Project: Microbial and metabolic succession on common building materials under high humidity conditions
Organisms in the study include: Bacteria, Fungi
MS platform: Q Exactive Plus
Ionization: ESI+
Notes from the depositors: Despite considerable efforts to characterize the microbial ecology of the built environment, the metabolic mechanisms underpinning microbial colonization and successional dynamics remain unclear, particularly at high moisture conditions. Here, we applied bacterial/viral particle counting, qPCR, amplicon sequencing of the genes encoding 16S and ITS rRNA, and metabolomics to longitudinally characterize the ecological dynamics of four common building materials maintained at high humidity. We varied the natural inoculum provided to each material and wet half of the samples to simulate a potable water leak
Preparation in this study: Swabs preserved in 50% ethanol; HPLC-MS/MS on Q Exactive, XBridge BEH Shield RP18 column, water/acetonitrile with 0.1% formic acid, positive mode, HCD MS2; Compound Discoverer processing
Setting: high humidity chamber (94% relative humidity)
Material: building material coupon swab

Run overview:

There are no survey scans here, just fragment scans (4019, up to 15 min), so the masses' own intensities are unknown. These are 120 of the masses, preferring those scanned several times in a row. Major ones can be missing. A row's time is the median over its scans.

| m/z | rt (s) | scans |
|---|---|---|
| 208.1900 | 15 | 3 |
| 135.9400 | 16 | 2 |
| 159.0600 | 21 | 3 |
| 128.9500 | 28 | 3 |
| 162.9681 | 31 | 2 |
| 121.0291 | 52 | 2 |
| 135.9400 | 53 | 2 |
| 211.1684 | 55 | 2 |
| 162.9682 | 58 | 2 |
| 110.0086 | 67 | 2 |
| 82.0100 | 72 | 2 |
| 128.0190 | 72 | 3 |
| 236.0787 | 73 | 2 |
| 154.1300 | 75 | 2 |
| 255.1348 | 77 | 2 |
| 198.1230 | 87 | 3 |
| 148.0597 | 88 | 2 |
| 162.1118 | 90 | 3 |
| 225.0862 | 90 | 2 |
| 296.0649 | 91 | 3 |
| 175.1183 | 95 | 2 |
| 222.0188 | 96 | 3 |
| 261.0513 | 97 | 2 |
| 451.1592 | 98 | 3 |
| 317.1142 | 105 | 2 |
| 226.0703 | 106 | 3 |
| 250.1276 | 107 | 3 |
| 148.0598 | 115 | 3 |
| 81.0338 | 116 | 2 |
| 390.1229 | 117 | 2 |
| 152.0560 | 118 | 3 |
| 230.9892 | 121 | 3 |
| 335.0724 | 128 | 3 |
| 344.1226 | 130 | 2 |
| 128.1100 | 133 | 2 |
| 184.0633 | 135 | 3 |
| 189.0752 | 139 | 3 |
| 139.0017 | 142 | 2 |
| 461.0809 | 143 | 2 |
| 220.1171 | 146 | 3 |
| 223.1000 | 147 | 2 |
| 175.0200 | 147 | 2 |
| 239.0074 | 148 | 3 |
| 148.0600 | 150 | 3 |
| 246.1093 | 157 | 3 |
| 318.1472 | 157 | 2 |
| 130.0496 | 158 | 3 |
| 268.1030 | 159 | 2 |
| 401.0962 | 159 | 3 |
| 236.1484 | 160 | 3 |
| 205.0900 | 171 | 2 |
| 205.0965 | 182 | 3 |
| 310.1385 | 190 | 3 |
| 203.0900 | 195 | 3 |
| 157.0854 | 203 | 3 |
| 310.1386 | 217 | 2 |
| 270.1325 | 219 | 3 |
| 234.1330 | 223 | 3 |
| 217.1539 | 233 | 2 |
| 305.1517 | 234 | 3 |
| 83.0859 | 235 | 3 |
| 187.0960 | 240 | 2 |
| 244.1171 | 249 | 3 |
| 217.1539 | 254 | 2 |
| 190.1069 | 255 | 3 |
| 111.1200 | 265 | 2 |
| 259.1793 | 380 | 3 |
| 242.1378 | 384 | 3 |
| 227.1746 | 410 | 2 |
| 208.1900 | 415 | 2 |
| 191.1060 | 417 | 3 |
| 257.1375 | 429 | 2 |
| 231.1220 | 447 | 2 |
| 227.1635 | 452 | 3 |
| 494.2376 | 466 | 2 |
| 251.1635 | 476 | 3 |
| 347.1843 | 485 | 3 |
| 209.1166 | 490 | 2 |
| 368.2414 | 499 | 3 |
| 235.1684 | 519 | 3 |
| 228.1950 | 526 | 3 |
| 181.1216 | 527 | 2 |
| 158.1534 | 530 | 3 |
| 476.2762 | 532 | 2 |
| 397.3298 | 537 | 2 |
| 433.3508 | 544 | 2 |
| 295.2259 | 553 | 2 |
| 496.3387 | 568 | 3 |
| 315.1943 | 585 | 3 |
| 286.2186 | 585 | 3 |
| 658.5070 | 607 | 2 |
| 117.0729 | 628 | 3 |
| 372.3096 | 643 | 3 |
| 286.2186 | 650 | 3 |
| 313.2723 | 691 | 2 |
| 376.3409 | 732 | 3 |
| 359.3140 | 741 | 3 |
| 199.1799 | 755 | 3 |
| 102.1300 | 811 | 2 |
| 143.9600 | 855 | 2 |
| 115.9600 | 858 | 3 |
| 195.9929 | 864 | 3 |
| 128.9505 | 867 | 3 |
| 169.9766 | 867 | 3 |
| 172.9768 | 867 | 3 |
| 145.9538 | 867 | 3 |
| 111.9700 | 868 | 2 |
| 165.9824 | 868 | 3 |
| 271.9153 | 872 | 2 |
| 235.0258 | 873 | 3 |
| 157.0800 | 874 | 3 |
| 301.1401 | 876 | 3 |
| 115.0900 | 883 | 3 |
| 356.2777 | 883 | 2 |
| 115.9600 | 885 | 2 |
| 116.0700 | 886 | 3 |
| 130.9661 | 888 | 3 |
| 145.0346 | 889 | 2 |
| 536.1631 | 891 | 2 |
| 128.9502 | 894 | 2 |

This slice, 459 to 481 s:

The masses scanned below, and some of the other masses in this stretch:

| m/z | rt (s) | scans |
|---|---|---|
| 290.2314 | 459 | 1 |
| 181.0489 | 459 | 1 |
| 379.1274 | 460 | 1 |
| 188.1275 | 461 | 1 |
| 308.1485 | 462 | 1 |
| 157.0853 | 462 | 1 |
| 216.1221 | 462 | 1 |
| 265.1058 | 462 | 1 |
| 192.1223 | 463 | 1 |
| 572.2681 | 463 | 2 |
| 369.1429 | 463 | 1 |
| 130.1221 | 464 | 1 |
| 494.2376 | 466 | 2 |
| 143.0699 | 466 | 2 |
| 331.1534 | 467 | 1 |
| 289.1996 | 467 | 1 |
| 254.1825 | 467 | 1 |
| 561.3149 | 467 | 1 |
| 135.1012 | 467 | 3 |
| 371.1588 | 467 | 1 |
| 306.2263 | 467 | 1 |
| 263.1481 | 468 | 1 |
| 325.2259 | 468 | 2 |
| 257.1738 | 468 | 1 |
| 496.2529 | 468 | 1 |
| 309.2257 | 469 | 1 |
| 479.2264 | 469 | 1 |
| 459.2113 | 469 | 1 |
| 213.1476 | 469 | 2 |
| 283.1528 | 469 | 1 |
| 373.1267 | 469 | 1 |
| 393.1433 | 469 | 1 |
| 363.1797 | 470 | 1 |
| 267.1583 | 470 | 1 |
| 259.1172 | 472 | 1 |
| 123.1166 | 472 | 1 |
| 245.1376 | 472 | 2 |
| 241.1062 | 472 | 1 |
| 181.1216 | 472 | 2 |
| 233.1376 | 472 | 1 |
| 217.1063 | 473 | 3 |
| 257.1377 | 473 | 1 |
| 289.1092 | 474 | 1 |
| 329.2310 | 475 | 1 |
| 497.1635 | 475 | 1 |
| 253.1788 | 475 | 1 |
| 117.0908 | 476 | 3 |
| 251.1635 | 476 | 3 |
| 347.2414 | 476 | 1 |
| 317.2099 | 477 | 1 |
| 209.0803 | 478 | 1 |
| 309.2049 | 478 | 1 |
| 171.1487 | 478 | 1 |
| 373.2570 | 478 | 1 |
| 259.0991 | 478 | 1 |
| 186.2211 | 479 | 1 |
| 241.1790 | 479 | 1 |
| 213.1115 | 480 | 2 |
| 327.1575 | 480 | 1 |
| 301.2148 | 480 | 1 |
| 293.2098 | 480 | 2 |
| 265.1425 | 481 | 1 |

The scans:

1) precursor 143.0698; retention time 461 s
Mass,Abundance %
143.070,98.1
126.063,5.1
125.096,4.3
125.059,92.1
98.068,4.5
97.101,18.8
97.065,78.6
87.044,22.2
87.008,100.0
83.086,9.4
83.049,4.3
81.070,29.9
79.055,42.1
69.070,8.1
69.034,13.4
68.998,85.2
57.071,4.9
The ion is C7H11O3+.
Peaks: 57.071 C4H9+ (C3H2O3 lost); 68.998 C3HO2+ (C4H10O lost); 69.034 C4H5O+ (C3H6O2 lost); 69.070 C5H9+ (C2H2O3 lost); 79.055 C6H7+ (CH2O2 + H2O lost); 81.070 C6H9+ (CH2O3 lost); 83.049 C5H7O+ (C2H4O2 lost); 87.008 C3H3O3+ (C4H8 lost); 87.044 C4H7O2+ (C3H4O lost); 97.065 C6H9O+ (CH2O2 lost); 125.059 C7H9O2+ (H2O lost); 143.070 C7H11O3+ precursor

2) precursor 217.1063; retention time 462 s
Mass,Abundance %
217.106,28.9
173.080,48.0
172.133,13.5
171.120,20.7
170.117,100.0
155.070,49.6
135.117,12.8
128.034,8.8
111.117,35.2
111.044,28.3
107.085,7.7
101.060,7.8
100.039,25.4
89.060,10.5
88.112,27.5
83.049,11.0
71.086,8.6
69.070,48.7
C10H17O5+; most likely C10H16O5 as [M+H]+. No structure assigned. A better scan would help confirm this.
Possible structures (probability): 0.09 Lactone G (AA-DEG), O=C1CCCCC(=O)OCCOCCO1 as [M+H]+; 0.04 bis(2-hydroxyethyl) hexanedioate, O=C(CCCCC(=O)OCCO)OCCO as [M+H-H2O]+; 0.04 6-[2-(2-hydroxyethoxy)ethoxy]-6-oxohexanoic acid, O=C(O)CCCCC(=O)OCCOCCO as [M+H-H2O]+; 0.83 something else
Peaks: 69.070 C5H9+; 71.086 C5H11+; 83.049 C5H7O+; 89.060 C4H9O2+; 101.060 C5H9O2+; 107.085 C8H11+; 111.044 C6H7O2+; 111.117 C8H15+; 155.070 C8H11O3+ (C2H6O2 lost); 173.080 C8H13O4+ (C2H4O lost); 217.106 C10H17O5+ precursor

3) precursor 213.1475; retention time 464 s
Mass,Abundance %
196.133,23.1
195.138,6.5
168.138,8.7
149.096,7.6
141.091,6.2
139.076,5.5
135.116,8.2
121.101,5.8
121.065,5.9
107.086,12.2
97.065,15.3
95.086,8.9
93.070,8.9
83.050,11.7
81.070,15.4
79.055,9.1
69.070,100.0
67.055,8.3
The ion is C12H21O3+.
Peaks: 67.055 C5H7+; 69.070 C5H9+; 79.055 C6H7+; 81.070 C6H9+; 83.050 C5H7O+; 93.070 C7H9+; 95.086 C7H11+; 97.065 C6H9O+; 107.086 C8H11+; 121.101 C9H13+ (C3H8O3 lost); 135.116 C10H15+ (C2H6O3 lost); 139.076 C8H11O2+ (C4H10O lost); 141.091 C8H13O2+ (C4H8O lost); 149.096 C10H13O+; 195.138 C12H19O2+ (H2O lost)

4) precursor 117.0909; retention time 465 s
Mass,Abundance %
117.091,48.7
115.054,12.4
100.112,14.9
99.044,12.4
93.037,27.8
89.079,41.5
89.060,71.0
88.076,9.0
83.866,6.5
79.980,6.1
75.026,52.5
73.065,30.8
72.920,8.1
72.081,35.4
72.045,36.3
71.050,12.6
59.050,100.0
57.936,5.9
The ion is C6H13O2+.

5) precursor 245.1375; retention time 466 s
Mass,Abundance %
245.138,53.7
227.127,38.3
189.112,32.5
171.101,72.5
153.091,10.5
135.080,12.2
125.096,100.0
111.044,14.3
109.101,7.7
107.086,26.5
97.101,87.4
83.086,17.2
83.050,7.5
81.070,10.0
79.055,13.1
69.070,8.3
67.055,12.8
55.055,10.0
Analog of Azelaic acid (O=C(O)CCCCCCCC(=O)O); mass difference +56.0262, +C3H4O. That gives C12H20O5 ([M+H]+). The scaffold is a hypothesis.
Peaks: 55.055 C4H7+; 67.055 C5H7+; 69.070 C5H9+; 79.055 C6H7+; 81.070 C6H9+; 83.050 C5H7O+; 83.086 C6H11+; 97.101 C7H13+; 107.086 C8H11+; 109.101 C8H13+; 111.044 C6H7O2+; 125.096 C8H13O+; 135.080 C9H11O+; 153.091 C9H13O2+ (C3H8O3 lost); 171.101 C9H15O3+ (C3H6O2 lost); 189.112 C9H17O4+ (C3H4O lost); 227.127 C12H19O4+ (H2O lost); 245.138 C12H21O5+ precursor

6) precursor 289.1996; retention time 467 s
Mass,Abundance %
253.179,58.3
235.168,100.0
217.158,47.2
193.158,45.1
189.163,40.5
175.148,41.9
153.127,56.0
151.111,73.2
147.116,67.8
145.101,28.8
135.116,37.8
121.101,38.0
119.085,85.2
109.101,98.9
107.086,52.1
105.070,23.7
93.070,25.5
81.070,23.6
C15H29O5+; most likely C15H28O5 as [M+H]+. No structure assigned.
Peaks: 81.070 C6H9+; 93.070 C7H9+; 105.070 C8H9+; 107.086 C8H11+; 109.101 C8H13+; 119.085 C9H11+; 121.101 C9H13+; 135.116 C10H15+; 145.101 C11H13+; 147.116 C11H15+; 151.111 C10H15O+; 153.127 C10H17O+; 175.148 C13H19+; 189.163 C14H21+; 193.158 C13H21O+; 217.158 C15H21O+; 235.168 C15H23O2+ (3 H2O lost); 253.179 C15H25O3+ (2 H2O lost)

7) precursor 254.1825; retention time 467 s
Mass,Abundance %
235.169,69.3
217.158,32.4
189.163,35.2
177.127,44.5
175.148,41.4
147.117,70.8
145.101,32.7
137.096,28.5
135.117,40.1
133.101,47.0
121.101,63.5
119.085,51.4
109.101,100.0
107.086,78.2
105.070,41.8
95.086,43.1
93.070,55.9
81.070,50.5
Best ion formula, uncertain: C15H25O3+. What was isolated is the M+1 isotope of that ion.

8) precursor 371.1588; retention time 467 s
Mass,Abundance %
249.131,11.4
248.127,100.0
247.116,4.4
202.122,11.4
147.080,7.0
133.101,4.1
C20H23N2O5+; most likely C20H22N2O5 as [M+H]+. No structure assigned.
Peaks: 133.101 C10H13+; 147.080 C10H11O+; 202.122 C13H16NO+; 248.127 C14H18NO3+

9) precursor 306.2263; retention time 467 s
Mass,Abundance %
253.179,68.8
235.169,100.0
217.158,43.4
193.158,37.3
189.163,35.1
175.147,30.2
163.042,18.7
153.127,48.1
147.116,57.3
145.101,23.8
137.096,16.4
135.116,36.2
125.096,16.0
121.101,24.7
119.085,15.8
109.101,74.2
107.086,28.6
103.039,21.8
Comes out with scan 6, and the two masses fit one molecule, C15H28O5, as [M+H]+ there and [M+NH4]+ here. The ion is then C15H32NO5+.
Peaks: 103.039 C4H7O3+; 107.086 C8H11+; 109.101 C8H13+; 119.085 C9H11+; 121.101 C9H13+; 125.096 C8H13O+; 135.116 C10H15+; 137.096 C9H13O+; 145.101 C11H13+; 147.116 C11H15+; 153.127 C10H17O+; 175.147 C13H19+; 189.163 C14H21+; 193.158 C13H21O+; 217.158 C15H21O+; 235.169 C15H23O2+; 253.179 C15H25O3+ (2 H2O + NH3 lost)

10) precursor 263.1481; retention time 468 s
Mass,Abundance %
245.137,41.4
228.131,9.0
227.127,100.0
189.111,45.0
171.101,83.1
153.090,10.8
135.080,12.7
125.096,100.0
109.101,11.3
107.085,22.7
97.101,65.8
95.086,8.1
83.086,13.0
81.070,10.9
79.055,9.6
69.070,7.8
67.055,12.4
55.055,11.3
[M+H]+ of C12H22O6. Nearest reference: MG 9:1;O2; the fit is partial. Compound class: monoacylglycerol.
Peaks: 55.055 C4H7+; 67.055 C5H7+; 69.070 C5H9+; 79.055 C6H7+; 81.070 C6H9+; 83.086 C6H11+; 95.086 C7H11+; 97.101 C7H13+; 107.085 C8H11+; 109.101 C8H13+; 125.096 C8H13O+; 135.080 C9H11O+; 153.090 C9H13O2+; 171.101 C9H15O3+ (C3H8O3 lost); 189.111 C9H17O4+ (C3H6O2 lost); 227.127 C12H19O4+ (2 H2O lost); 245.137 C12H21O5+ (H2O lost)

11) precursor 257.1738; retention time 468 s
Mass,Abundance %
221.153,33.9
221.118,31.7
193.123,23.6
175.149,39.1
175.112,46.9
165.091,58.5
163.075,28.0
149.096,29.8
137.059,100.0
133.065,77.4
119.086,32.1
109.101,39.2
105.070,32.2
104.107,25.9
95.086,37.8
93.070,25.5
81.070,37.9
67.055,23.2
C14H25O4+; most likely C14H24O4 as [M+H]+. No structure assigned.
Peaks: 67.055 C5H7+; 81.070 C6H9+; 93.070 C7H9+; 95.086 C7H11+; 105.070 C8H9+; 109.101 C8H13+; 119.086 C9H11+; 133.065 C9H9O+; 137.059 C8H9O2+; 175.112 C12H15O+; 175.149 C13H19+; 193.123 C12H17O2+; 221.153 C14H21O2+ (2 H2O lost)

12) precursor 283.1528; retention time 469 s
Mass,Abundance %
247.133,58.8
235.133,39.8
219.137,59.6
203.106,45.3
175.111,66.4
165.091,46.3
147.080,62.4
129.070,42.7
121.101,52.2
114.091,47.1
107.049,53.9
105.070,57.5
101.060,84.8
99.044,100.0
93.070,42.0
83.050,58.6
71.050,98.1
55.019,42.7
C15H23O5+; most likely C15H22O5 as [M+H]+. No structure assigned.
Possible structures for C15H22O5 [M+H]+ (probability): 0.17 artemisinin, CC1CCC2C(C)C(=O)OC3OC4(C)CCC1C32OO4; 0.04 2,5,8,11,14-Pentadecanepentone, CC(=O)CCC(=O)CCC(=O)CCC(=O)CCC(C)=O; 0.04 1-hydroxypentadec-14-ene-3,6,9,12-tetrone, C=CCC(=O)CCC(=O)CCC(=O)CCC(=O)CCO; 0.03 4,4-bis(2-oxopropyl)nonane-2,5,8-trione, CC(=O)CCC(=O)C(CC(C)=O)(CC(C)=O)CC(C)=O; 0.03 C=C1C(=O)OC(CC(C)=O)C1CC(=O)C(C)CCCO; 0.69 something else
Peaks: 55.019 C3H3O+; 71.050 C4H7O+; 83.050 C5H7O+; 93.070 C7H9+; 99.044 C5H7O2+; 101.060 C5H9O2+; 105.070 C8H9+; 107.049 C7H7O+; 121.101 C9H13+; 129.070 C10H9+; 147.080 C10H11O+; 165.091 C10H13O2+; 175.111 C12H15O+; 203.106 C13H15O2+; 219.137 C14H19O2+ (CH2O2 + H2O lost); 235.133 C14H19O3+ (CH4O2 lost); 247.133 C15H19O3+ (2 H2O lost)

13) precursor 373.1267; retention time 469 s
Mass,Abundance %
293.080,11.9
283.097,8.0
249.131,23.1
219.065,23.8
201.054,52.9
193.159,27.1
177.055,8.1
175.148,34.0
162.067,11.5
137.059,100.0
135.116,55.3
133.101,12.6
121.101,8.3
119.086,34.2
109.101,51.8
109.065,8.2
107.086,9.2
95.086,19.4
Formula C20H20O7 ([M+H]+), rings plus double bonds: 11. No structure assigned.
Peaks: 95.086 C7H11+; 107.086 C8H11+; 109.065 C7H9O+; 109.101 C8H13+; 119.086 C9H11+; 121.101 C9H13+; 133.101 C10H13+; 135.116 C10H15+; 137.059 C8H9O2+; 162.067 C10H10O2+•; 177.055 C10H9O3+; 201.054 C12H9O3+; 219.065 C12H11O4+; 283.097 C17H15O4+ (C3H6O3 lost); 293.080 C18H13O4+

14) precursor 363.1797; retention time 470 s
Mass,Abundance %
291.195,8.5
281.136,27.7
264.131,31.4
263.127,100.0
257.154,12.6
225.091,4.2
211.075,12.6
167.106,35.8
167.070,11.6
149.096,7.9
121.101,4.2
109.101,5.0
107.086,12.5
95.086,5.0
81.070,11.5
C20H27O6+; most likely C20H26O6 as [M+H]+. No structure assigned.
Peaks: 81.070 C6H9+; 95.086 C7H11+; 107.086 C8H11+; 109.101 C8H13+; 121.101 C9H13+; 149.096 C10H13O+; 167.070 C9H11O3+; 167.106 C10H15O2+; 257.154 C17H21O2+; 263.127 C15H19O4+; 291.195 C18H27O3+ (C2O3 lost)

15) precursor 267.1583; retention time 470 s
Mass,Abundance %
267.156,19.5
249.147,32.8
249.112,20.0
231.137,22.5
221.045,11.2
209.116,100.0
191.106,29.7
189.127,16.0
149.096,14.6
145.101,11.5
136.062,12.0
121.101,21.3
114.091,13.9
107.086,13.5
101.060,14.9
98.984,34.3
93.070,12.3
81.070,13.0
The ion is C15H23O4+.
Peaks: 81.070 C6H9+; 93.070 C7H9+; 101.060 C5H9O2+; 107.086 C8H11+; 121.101 C9H13+; 145.101 C11H13+; 149.096 C10H13O+; 189.127 C13H17O+ (C2H6O3 lost); 191.106 C12H15O2+ (C3H8O2 lost); 209.116 C12H17O3+ (C3H6O lost); 231.137 C15H19O2+ (2 H2O lost); 249.147 C15H21O3+ (H2O lost); 267.156 C15H23O4+ precursor

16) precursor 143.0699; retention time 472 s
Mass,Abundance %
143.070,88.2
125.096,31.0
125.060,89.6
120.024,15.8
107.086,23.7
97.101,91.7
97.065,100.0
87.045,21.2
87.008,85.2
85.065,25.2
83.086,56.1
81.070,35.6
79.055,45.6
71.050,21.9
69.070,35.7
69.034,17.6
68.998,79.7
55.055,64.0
C7H11O3+; most likely C7H10O3 as [M+H]+. No structure assigned.
Possible structures for C7H10O3 [M+H]+ (probability): 0.09 2-ethyl-4-hydroxy-2,3-dihydropyran-6-one, CCC1CC(O)=CC(=O)O1; 0.03 4-hydroxy-2,2-dimethyl-3H-pyran-6-one, CC1(C)CC(O)=CC(=O)O1; 0.03 CC1OC(=O)C=C(O)C1C (in silico); 0.85 something else
Peaks: 55.055 C4H7+ (C3H4O3 lost); 68.998 C3HO2+ (C4H10O lost); 69.034 C4H5O+ (C3H6O2 lost); 69.070 C5H9+ (C2H2O3 lost); 71.050 C4H7O+ (C3H4O2 lost); 79.055 C6H7+ (CH2O2 + H2O lost); 81.070 C6H9+ (CH2O3 lost); 85.065 C5H9O+ (C2H2O2 lost); 87.008 C3H3O3+ (C4H8 lost); 87.045 C4H7O2+ (C3H4O lost); 97.065 C6H9O+ (CH2O2 lost); 125.060 C7H9O2+ (H2O lost); 143.070 C7H11O3+ precursor

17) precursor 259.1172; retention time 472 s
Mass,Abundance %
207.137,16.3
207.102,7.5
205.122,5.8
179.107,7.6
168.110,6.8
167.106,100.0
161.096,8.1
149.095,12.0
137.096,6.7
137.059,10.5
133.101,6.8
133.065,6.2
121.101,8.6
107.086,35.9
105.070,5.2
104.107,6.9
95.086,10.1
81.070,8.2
C12H19O6+; most likely C12H18O6 as [M+H]+. No structure assigned.
Possible structures for C12H18O6 [M+H]+ (probability): 0.39 CC1(C(=O)O)CC(C)(C(=O)O)CC(C)(C(=O)O)C1; 0.61 something else
Peaks: 81.070 C6H9+; 95.086 C7H11+; 105.070 C8H9+; 107.086 C8H11+; 121.101 C9H13+; 133.065 C9H9O+; 133.101 C10H13+; 137.059 C8H9O2+; 137.096 C9H13O+; 149.095 C10H13O+; 161.096 C11H13O+; 167.106 C10H15O2+ (C2H4O4 lost); 179.107 C11H15O2+ (CH4O4 lost)

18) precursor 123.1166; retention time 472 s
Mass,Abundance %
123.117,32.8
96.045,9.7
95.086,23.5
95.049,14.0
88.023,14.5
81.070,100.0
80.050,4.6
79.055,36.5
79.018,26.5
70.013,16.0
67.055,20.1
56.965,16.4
The ion is C9H15+. A better scan would help confirm this.
Peaks: 67.055 C5H7+ (C4H8 lost); 79.055 C6H7+ (C3H8 lost); 81.070 C6H9+ (C3H6 lost); 95.086 C7H11+ (C2H4 lost); 123.117 C9H15+ precursor

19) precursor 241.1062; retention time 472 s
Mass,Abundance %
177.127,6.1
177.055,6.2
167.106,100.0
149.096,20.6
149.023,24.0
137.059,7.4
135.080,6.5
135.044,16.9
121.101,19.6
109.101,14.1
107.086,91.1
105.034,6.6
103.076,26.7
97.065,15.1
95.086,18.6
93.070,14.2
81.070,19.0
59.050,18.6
C12H17O5+; most likely C12H16O5 as [M+H]+. No structure assigned.
Peaks: 59.050 C3H7O+; 81.070 C6H9+; 93.070 C7H9+; 95.086 C7H11+; 97.065 C6H9O+; 103.076 C5H11O2+; 105.034 C7H5O+; 107.086 C8H11+; 109.101 C8H13+; 121.101 C9H13+; 135.044 C8H7O2+; 135.080 C9H11O+; 137.059 C8H9O2+; 149.096 C10H13O+ (C2H4O4 lost); 167.106 C10H15O2+ (C2H2O3 lost); 177.055 C10H9O3+

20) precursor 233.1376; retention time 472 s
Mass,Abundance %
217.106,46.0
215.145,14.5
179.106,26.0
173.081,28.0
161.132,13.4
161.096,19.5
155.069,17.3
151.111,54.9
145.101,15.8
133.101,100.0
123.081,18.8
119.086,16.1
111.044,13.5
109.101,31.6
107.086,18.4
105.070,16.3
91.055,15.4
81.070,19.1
C11H21O5+; most likely C11H20O5 as [M+H]+. No structure assigned.
Possible structures for C11H20O5 [M+H]+ (probability): 0.15 3-hydroxyundecanedioic acid, O=C(O)CCCCCCCC(O)CC(=O)O; 0.85 something else
Peaks: 81.070 C6H9+; 91.055 C7H7+; 105.070 C8H9+; 107.086 C8H11+; 109.101 C8H13+; 111.044 C6H7O2+; 119.086 C9H11+; 123.081 C8H11O+; 133.101 C10H13+; 151.111 C10H15O+; 155.069 C8H11O3+; 161.096 C11H13O+; 173.081 C8H13O4+ (C3H8O lost); 179.106 C11H15O2+ (3 H2O lost); 217.106 C10H17O5+ (CH4 lost)

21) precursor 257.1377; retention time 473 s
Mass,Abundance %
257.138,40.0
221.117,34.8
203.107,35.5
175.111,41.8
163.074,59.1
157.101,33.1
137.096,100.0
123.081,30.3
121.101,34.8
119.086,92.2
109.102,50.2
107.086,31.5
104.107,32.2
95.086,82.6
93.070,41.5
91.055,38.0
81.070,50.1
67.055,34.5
The ion is C13H21O5+.
Peaks: 67.055 C5H7+; 81.070 C6H9+; 91.055 C7H7+; 93.070 C7H9+; 95.086 C7H11+; 107.086 C8H11+; 109.102 C8H13+; 119.086 C9H11+; 121.101 C9H13+; 123.081 C8H11O+; 137.096 C9H13O+; 157.101 C12H13+; 163.074 C10H11O2+; 175.111 C12H15O+; 203.107 C13H15O2+ (3 H2O lost); 221.117 C13H17O3+ (2 H2O lost); 257.138 C13H21O5+ precursor

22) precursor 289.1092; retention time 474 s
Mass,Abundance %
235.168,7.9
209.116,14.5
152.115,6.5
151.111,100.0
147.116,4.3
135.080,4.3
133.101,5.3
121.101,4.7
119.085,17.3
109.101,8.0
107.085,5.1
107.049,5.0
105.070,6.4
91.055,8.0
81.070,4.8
Best ion formula, uncertain: C13H21O5S+.
Possible structures for C13H20O5S [M+H]+ (probability): 0.20 CC1(C)C2CCC1(CS(=O)(=O)OCC1CO1)C(=O)C2; 0.17 CC(=O)COS(=O)(=O)CC12CCC(CC1=O)C2(C)C; 0.10 CC1(C)C2CCC1(CS(=O)(=O)C1OC1CO)C(=O)C2; 0.07 CCC(=O)OS(=O)(=O)CC12CCC(CC1=O)C2(C)C; 0.46 something else
Peaks: 81.070 C6H9+; 91.055 C7H7+; 105.070 C8H9+; 107.049 C7H7O+; 107.085 C8H11+; 109.101 C8H13+; 119.085 C9H11+; 121.101 C9H13+; 133.101 C10H13+; 135.080 C9H11O+; 147.116 C11H15+; 151.111 C10H15O+; 209.116 C12H17O3+ (CH4O2S lost)

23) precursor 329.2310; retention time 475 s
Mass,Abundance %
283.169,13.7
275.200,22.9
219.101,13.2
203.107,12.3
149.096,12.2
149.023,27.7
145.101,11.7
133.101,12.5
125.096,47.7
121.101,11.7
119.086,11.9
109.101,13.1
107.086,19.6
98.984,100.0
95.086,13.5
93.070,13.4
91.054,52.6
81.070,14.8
Best ion formula, uncertain: C18H33O5+.
Peaks: 81.070 C6H9+; 91.054 C7H7+; 93.070 C7H9+; 95.086 C7H11+; 107.086 C8H11+; 109.101 C8H13+; 119.086 C9H11+; 121.101 C9H13+; 125.096 C8H13O+; 133.101 C10H13+; 145.101 C11H13+; 149.096 C10H13O+; 275.200 C18H27O2+ (3 H2O lost)

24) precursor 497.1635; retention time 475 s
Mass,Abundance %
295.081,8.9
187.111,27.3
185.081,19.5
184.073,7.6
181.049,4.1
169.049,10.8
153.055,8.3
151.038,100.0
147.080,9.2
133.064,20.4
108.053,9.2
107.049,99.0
C23H29O12+; most likely C23H28O12 as [M+H]+. No structure assigned. Likely class: Tannins.
Possible structures for C23H28O12 [M+H]+ (probability): 0.13 COc1cc(C(=O)OCC2OC(Oc3cc(OC)c(OC)c(OC)c3)C(O)C(O)C2O)ccc1O; 0.87 something else
Peaks: 107.049 C7H7O+; 133.064 C9H9O+; 147.080 C10H11O+; 151.038 C8H7O3+; 153.055 C8H9O3+; 169.049 C8H9O4+; 181.049 C9H9O4+; 185.081 C9H13O4+; 187.111 C13H15O+; 295.081 C14H15O7+

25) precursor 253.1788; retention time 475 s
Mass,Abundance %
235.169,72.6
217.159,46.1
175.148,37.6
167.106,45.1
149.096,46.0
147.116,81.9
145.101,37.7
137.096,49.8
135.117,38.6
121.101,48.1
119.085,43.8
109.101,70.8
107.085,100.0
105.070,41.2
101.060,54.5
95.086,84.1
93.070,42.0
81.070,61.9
The ion is C15H25O3+.
Peaks: 81.070 C6H9+; 93.070 C7H9+; 95.086 C7H11+; 101.060 C5H9O2+; 105.070 C8H9+; 107.085 C8H11+; 109.101 C8H13+; 119.085 C9H11+; 121.101 C9H13+; 135.117 C10H15+; 137.096 C9H13O+; 147.116 C11H15+; 149.096 C10H13O+; 167.106 C10H15O2+ (C5H10O lost); 175.148 C13H19+ (C2H6O3 lost); 217.159 C15H21O+ (2 H2O lost); 235.169 C15H23O2+ (H2O lost)

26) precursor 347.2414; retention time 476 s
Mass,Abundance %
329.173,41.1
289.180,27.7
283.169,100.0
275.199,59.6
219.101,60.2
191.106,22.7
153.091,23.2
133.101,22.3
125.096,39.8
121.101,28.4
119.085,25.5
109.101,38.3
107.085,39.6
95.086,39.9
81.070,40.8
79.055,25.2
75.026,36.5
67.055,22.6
Best ion formula, uncertain: C18H35O6+. The call may need more than this one scan.
Peaks: 67.055 C5H7+; 79.055 C6H7+; 81.070 C6H9+; 95.086 C7H11+; 107.085 C8H11+; 109.101 C8H13+; 119.085 C9H11+; 121.101 C9H13+; 125.096 C8H13O+; 133.101 C10H13+; 153.091 C9H13O2+; 275.199 C18H27O2+

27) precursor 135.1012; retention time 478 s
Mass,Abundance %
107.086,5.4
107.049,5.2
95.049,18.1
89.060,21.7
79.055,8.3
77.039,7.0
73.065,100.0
[M+H]+ of C6H14O3, probably 2-(2-Ethoxyethoxy)ethanol, CCOCCOCCO. Likely class: Organooxygen compounds.
Possible structures for C6H14O3 [M+H]+ (probability): 0.79 2-(2-Ethoxyethoxy)ethanol, CCOCCOCCO; 0.21 something else
Peaks: 73.065 C4H9O+ (*CCOCC); 89.060 C4H9O2+ (C2H6O lost)

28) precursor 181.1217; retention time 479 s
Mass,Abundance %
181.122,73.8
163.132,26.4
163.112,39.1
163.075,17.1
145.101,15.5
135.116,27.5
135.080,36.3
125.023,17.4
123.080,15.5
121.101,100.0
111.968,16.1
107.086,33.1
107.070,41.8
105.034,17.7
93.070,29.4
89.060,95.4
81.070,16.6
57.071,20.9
C11H17O2+; most likely C11H16O2 as [M+H]+. No structure assigned.
Peaks: 57.071 C4H9+; 81.070 C6H9+; 93.070 C7H9+ (C4H8O2 lost); 107.086 C8H11+ (C3H6O2 lost); 121.101 C9H13+ (C2H4O2 lost); 123.080 C8H11O+ (C3H6O lost); 135.080 C9H11O+ (C2H6O lost); 135.116 C10H15+ (CH2O2 lost); 145.101 C11H13+ (2 H2O lost); 163.112 C11H15O+ (H2O lost); 181.122 C11H17O2+ precursor

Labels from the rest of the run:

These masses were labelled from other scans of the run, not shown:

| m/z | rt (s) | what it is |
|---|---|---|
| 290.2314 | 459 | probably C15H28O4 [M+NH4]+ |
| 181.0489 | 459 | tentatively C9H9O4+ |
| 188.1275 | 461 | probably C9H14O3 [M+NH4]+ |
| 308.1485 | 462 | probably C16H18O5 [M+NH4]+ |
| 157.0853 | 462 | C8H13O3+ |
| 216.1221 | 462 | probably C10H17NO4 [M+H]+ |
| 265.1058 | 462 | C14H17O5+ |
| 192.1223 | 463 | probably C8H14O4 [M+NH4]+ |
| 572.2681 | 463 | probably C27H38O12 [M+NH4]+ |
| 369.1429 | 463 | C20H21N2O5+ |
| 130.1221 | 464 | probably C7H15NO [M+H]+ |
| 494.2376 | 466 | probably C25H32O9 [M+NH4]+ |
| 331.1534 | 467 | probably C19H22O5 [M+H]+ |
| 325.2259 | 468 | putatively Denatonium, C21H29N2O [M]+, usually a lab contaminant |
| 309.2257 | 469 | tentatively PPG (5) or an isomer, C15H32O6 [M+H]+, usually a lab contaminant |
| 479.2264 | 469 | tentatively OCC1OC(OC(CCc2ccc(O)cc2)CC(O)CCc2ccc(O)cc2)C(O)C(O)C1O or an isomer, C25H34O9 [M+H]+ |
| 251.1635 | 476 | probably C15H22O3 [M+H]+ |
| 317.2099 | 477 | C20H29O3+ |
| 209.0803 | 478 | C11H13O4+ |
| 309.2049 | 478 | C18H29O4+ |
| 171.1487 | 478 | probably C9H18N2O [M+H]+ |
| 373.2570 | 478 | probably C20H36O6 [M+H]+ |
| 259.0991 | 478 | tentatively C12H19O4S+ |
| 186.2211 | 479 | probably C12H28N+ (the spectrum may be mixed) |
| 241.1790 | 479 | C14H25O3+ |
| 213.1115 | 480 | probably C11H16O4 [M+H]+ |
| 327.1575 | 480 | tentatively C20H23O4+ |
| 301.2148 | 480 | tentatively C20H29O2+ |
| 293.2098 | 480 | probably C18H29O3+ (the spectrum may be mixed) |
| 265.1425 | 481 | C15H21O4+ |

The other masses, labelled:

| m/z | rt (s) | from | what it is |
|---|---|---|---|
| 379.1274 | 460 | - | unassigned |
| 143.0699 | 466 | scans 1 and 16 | probably C7H10O3 [M+H]+ |
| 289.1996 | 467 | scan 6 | probably C15H28O5 [M+H]+ |
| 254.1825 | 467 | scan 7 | perhaps an isotope peak of C15H25O3+ |
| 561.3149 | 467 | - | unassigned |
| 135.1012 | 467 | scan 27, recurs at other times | likely 2-(2-Ethoxyethoxy)ethanol, C6H14O3 [M+H]+, usually a lab contaminant (perhaps background, or a peak's tail) |
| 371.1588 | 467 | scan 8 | probably C20H22N2O5 [M+H]+ |
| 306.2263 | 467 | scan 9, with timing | probably [M+NH4]+ of the molecule that gives 289.1996 (C15H28O5) |
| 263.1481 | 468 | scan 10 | tentatively MG 9:1;O2 or an isomer, C12H22O6 [M+H]+ |
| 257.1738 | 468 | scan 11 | probably C14H24O4 [M+H]+ |
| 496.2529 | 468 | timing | probably [M+NH4]+ of the molecule that gives 479.2264 (C25H34O9) |
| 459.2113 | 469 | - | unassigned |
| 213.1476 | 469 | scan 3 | C12H21O3+ |
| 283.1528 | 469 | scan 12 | probably C15H22O5 [M+H]+ |
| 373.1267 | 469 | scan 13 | probably C20H20O7 [M+H]+ |
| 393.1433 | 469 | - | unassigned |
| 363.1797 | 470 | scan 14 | probably C20H26O6 [M+H]+ |
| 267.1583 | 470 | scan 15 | C15H23O4+ |
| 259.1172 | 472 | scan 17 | probably C12H18O6 [M+H]+ |
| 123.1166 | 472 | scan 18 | probably C9H15+ |
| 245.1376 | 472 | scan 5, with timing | probably [M+H-H2O]+ of the molecule that gives 263.1481 (tentatively MG 9:1;O2 or an isomer) |
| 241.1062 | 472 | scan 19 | probably C12H16O5 [M+H]+ |
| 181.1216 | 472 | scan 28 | probably C11H16O2 [M+H]+ |
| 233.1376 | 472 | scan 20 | probably C11H20O5 [M+H]+ |
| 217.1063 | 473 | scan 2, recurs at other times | probably C10H16O5 [M+H]+ (perhaps background, or a peak's tail) |
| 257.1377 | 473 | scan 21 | C13H21O5+ |
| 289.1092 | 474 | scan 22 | tentatively C13H21O5S+ |
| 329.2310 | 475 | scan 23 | tentatively C18H33O5+ |
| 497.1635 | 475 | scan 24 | probably C23H28O12 [M+H]+ |
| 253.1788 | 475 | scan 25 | C15H25O3+ |
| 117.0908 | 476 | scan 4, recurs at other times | probably C6H13O2+ (perhaps background, or a peak's tail) |
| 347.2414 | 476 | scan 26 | tentatively C18H35O6+ |

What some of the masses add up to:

- At 467 s, 2 masses probably come from one molecule, C15H28O5: 289.1996 [M+H]+ and 306.2263 [M+NH4]+.
- At 468 s, 2 masses probably come from one molecule, tentatively MG 9:1;O2 or an isomer (C12H22O6): 263.1481 [M+H]+ and 245.1376 [M+H-H2O]+.
- At 469 s, 2 masses probably come from one molecule, tentatively OCC1OC(OC(CCc2ccc(O)cc2)CC(O)CCc2ccc(O)cc2)C(O)C(O)C1O or an isomer (C25H34O9): 479.2264 [M+H]+ and 496.2529 [M+NH4]+.